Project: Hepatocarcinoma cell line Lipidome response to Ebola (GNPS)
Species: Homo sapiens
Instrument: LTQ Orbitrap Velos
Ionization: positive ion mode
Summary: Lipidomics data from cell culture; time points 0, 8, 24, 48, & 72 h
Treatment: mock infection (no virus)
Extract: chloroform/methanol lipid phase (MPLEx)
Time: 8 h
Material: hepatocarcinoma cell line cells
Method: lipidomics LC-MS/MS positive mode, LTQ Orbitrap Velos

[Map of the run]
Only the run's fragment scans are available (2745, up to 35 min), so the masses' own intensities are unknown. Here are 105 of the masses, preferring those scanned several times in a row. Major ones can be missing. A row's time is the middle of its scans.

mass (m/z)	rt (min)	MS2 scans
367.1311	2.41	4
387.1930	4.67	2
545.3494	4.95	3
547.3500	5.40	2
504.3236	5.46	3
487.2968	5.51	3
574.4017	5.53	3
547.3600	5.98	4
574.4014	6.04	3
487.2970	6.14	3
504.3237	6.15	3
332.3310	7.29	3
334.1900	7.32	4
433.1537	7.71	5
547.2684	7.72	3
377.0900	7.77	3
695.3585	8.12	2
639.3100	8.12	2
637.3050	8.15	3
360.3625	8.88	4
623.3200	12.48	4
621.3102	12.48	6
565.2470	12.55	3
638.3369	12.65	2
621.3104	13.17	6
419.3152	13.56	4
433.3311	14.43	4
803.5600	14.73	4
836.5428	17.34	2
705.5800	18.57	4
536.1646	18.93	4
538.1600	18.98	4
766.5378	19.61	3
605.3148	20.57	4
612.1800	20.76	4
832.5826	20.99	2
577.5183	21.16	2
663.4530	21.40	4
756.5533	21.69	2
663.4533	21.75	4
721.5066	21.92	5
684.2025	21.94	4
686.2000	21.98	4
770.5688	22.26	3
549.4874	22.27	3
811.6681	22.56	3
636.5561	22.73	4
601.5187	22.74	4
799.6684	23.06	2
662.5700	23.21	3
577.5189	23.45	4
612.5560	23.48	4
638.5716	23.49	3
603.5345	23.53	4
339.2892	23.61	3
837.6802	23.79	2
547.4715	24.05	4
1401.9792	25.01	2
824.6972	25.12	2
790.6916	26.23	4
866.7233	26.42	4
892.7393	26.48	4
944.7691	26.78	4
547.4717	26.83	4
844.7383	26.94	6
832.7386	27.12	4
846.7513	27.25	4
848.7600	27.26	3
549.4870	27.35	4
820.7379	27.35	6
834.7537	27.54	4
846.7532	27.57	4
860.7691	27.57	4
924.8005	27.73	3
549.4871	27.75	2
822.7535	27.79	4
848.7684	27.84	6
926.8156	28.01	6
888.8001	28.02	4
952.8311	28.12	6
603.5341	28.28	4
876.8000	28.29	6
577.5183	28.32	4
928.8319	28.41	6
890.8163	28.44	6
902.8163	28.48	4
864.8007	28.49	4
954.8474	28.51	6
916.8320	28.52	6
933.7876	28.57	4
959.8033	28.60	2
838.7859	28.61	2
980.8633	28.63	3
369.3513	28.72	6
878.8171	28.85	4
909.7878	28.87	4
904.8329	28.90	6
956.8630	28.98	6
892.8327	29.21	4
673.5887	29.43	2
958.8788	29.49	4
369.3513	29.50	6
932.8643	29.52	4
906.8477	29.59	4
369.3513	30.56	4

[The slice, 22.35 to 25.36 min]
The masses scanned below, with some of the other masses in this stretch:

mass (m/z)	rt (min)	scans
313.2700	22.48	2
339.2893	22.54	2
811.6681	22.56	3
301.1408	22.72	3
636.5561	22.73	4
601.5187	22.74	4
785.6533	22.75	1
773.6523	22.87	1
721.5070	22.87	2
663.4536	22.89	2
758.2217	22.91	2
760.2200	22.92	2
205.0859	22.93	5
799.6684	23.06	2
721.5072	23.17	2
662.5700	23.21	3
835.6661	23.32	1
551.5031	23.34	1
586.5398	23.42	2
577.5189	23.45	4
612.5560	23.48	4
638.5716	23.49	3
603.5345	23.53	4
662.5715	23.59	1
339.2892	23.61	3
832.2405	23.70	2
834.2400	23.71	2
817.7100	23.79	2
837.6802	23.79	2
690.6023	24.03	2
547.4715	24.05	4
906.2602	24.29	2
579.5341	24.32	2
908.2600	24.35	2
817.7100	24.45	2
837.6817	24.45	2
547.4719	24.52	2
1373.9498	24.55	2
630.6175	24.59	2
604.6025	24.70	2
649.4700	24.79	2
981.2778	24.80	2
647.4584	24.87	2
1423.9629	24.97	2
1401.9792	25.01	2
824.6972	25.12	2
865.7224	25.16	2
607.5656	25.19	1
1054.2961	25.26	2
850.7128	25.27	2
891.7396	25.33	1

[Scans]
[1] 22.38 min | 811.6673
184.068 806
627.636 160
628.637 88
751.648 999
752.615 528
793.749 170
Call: Ion formula probably C47H92N2O6P+. This scan alone may not settle the call.

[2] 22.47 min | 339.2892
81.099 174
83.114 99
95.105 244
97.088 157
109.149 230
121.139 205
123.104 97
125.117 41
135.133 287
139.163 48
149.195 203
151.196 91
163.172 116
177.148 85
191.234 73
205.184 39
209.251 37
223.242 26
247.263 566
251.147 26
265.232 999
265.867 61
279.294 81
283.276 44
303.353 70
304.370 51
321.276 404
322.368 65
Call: Ion formula C21H39O3+; adduct and structure open. This scan alone may not settle the call. Much of the strong signal is not assigned to this ion.

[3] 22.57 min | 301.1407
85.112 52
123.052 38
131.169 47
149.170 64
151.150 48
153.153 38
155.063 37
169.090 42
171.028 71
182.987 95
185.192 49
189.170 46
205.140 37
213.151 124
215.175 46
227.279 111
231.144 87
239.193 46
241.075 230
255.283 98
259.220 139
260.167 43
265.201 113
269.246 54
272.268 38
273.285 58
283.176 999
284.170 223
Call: Ion formula probably C16H22NaO4+. This scan alone may not settle the call. Much of the strong signal is not assigned to this ion.

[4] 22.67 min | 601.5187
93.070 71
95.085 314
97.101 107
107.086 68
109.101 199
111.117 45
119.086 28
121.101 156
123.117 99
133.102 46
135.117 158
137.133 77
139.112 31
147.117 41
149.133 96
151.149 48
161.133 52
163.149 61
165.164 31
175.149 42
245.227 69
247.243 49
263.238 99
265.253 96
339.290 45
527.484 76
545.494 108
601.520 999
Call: Ion formula probably C39H69O4+. Confidence 0.85.
Peak formulas, by exact mass:
  601.520 C39H69O4+ (precursor)
  545.494 C36H65O3+ (loss of C3H4O)
  527.484 C36H63O2+ (loss of C3H6O2)
  339.290 C21H39O3+
  265.253 C18H33O+
  263.238 C18H31O+
  247.243 C18H31+
  245.227 C18H29+
  175.149 C13H19+
  165.164 C12H21+
  163.149 C12H19+
  161.133 C12H17+
  151.149 C11H19+
  149.133 C11H17+
  147.117 C11H15+
  139.112 C9H15O+
  137.133 C10H17+
  135.117 C10H15+
  133.102 C10H13+
  123.117 C9H15+
  121.101 C9H13+
  119.086 C9H11+
  111.117 C8H15+
  109.101 C8H13+
  107.086 C8H11+
  97.101 C7H13+
  95.085 C7H11+
  93.070 C7H9+

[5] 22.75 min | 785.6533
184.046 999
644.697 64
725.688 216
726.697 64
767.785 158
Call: Ion formula C45H90N2O6P+; adduct and structure open. This scan alone may not settle the call. Much of the strong signal is not assigned to this ion.

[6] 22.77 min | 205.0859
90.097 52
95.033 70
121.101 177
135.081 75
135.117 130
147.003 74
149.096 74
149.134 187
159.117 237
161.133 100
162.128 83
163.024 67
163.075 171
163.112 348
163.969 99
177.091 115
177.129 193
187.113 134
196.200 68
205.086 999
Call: Ion formula probably C12H13O3+. This scan alone may not settle the call.

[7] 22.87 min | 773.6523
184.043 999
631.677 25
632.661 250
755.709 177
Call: Ion formula probably C44H90N2O6P+. This scan alone may not settle the call.

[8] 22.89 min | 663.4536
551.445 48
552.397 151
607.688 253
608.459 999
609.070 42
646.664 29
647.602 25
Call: Ion formula C42H64O4P+; adduct and structure open. This scan alone may not settle the call. Much of the strong signal is not assigned to this ion.

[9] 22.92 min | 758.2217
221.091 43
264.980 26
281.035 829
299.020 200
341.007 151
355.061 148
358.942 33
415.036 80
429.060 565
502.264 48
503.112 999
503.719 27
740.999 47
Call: Reads as siloxane background ion. This scan alone may not settle the call. Confidence 0.93.

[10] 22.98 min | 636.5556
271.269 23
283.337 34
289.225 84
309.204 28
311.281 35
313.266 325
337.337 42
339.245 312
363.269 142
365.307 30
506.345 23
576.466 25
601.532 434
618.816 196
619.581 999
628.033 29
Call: Ion formula C39H74NO5+; adduct and structure open. This scan alone may not settle the call. Much of the strong signal is not assigned to this ion.

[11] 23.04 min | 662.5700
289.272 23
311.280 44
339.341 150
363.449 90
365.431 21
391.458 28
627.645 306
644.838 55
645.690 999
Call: Ion formula C41H76NO5+; adduct and structure open. This scan alone may not settle the call. Much of the strong signal is not assigned to this ion.

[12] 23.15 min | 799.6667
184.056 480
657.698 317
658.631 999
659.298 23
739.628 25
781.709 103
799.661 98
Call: Ion C46H92N2O6P+, likely [M+H]+ of C46H91N2O6P; structure open. This scan alone may not settle the call. Confidence 0.80.

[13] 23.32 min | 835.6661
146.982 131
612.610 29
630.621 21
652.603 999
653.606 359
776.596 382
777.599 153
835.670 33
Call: Ion C47H93N2NaO6P+, likely [M+Na]+ of C47H93N2O6P; structure open. Confidence 0.94. Likely class: Sphingolipids.
Peak formulas, by exact mass:
  835.670 C47H93N2NaO6P+ (precursor)
  776.596 C44H84NNaO6P+ (loss of C3H9N)
  146.982 C2H5NaO4P+

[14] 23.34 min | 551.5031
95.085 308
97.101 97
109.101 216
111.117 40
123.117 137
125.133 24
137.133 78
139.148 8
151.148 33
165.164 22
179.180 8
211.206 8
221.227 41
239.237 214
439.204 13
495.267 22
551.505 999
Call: Ion formula C35H67O4+; adduct and structure open. Confidence 1.00. Likely class: Glycerolipids.
Peak formulas, by exact mass:
  551.505 C35H67O4+ (precursor)
  239.237 C16H31O+
  221.227 C16H29+
  165.164 C12H21+
  151.148 C11H19+
  137.133 C10H17+
  125.133 C9H17+
  123.117 C9H15+
  111.117 C8H15+
  109.101 C8H13+
  97.101 C7H13+
  95.085 C7H11+

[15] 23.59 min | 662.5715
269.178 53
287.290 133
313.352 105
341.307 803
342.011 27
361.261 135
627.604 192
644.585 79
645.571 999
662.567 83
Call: Ion formula C41H76NO5+; adduct and structure open. Confidence 0.91. Likely class: Glycerolipids.
Peak formulas, by exact mass:
  662.567 C41H76NO5+ (precursor)
  645.571 C41H75NO4+•
  361.261 C22H35NO3+•
  341.307 C24H39N+•

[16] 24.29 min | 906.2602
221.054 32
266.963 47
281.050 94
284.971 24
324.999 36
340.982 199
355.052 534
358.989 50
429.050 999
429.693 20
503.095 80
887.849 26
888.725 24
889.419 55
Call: Reads as siloxane background ion. This scan alone may not settle the call. Confidence 0.93.

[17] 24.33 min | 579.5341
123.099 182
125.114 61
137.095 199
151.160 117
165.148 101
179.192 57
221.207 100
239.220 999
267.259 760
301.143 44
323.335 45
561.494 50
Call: Ion formula C37H71O4+; adduct and structure open. This scan alone may not settle the call.

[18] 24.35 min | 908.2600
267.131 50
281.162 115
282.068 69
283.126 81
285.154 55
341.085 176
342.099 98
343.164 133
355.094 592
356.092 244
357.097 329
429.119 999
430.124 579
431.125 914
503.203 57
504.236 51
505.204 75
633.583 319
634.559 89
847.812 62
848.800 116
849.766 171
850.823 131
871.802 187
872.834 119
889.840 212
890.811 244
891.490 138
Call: Reads as siloxane background ion. This scan alone may not settle the call. Confidence 0.93.

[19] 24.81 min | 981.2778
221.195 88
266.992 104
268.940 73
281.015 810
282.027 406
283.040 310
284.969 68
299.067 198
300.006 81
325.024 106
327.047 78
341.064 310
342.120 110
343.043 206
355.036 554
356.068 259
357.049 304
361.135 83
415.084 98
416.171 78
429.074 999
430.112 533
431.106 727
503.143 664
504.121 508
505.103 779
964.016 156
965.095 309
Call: Reads as siloxane background ion. This scan alone may not settle the call. Confidence 0.93.

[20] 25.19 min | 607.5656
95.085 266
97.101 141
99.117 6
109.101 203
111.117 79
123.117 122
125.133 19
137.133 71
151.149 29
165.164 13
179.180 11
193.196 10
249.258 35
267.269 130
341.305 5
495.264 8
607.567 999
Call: Ion formula C39H75O4+; adduct and structure open. Confidence 1.00. Likely class: Glycerolipids.
Peak formulas, by exact mass:
  607.567 C39H75O4+ (precursor)
  267.269 C18H35O+
  249.258 C18H33+
  179.180 C13H23+
  165.164 C12H21+
  151.149 C11H19+
  137.133 C10H17+
  125.133 C9H17+
  123.117 C9H15+
  111.117 C8H15+
  109.101 C8H13+
  97.101 C7H13+
  95.085 C7H11+

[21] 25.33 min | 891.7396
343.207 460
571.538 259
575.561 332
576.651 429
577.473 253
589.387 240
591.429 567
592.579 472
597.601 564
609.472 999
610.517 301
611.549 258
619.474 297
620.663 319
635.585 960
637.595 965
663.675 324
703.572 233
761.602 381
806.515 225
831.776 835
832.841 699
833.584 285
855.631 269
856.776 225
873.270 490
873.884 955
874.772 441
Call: Ion formula probably C53H99N2O8+. This ion alone may not settle the call.

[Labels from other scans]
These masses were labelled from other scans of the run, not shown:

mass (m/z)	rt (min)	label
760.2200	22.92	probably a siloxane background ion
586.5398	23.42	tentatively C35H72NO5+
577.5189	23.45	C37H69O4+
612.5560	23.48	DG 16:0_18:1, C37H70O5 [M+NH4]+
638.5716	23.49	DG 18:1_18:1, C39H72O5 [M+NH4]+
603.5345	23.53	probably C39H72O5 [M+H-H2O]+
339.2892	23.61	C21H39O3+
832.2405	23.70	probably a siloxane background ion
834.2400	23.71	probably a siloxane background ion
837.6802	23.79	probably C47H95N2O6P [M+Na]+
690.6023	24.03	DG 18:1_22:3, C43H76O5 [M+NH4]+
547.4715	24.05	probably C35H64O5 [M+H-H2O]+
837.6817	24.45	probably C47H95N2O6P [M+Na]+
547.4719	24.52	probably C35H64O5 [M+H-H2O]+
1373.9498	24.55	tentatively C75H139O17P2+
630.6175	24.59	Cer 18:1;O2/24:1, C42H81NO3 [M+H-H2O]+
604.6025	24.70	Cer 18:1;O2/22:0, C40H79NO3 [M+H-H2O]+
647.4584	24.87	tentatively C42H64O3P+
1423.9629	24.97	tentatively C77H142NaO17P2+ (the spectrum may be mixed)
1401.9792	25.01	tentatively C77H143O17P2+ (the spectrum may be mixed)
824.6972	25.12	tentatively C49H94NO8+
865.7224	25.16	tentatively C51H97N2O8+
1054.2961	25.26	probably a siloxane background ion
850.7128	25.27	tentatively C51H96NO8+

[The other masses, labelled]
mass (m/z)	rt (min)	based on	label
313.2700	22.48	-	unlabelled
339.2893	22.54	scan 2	probably C21H39O3+ (the spectrum may be mixed)
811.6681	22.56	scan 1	tentatively C47H92N2O6P+
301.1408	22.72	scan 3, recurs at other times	tentatively C16H22NaO4+ (the spectrum may be mixed) (perhaps background, or a peak's tail)
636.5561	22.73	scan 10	probably C39H74NO5+ (the spectrum may be mixed)
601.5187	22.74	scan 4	tentatively C39H69O4+
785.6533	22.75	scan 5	probably C45H90N2O6P+ (the spectrum may be mixed)
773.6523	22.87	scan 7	tentatively C44H90N2O6P+
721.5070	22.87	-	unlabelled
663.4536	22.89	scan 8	probably C42H64O4P+ (the spectrum may be mixed)
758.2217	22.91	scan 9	probably a siloxane background ion
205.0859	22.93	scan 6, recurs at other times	tentatively C12H13O3+ (perhaps background, or a peak's tail)
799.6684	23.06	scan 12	probably C46H91N2O6P [M+H]+
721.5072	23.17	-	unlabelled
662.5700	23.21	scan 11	probably C41H76NO5+ (the spectrum may be mixed)
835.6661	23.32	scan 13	probably C47H93N2O6P [M+Na]+
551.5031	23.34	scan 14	C35H67O4+
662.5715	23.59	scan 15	C41H76NO5+
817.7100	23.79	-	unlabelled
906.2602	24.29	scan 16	probably a siloxane background ion
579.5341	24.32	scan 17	probably C37H71O4+
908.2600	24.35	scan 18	probably a siloxane background ion
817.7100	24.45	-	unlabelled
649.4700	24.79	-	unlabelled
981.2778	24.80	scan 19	probably a siloxane background ion
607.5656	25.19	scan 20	C39H75O4+
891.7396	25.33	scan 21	tentatively C53H99N2O8+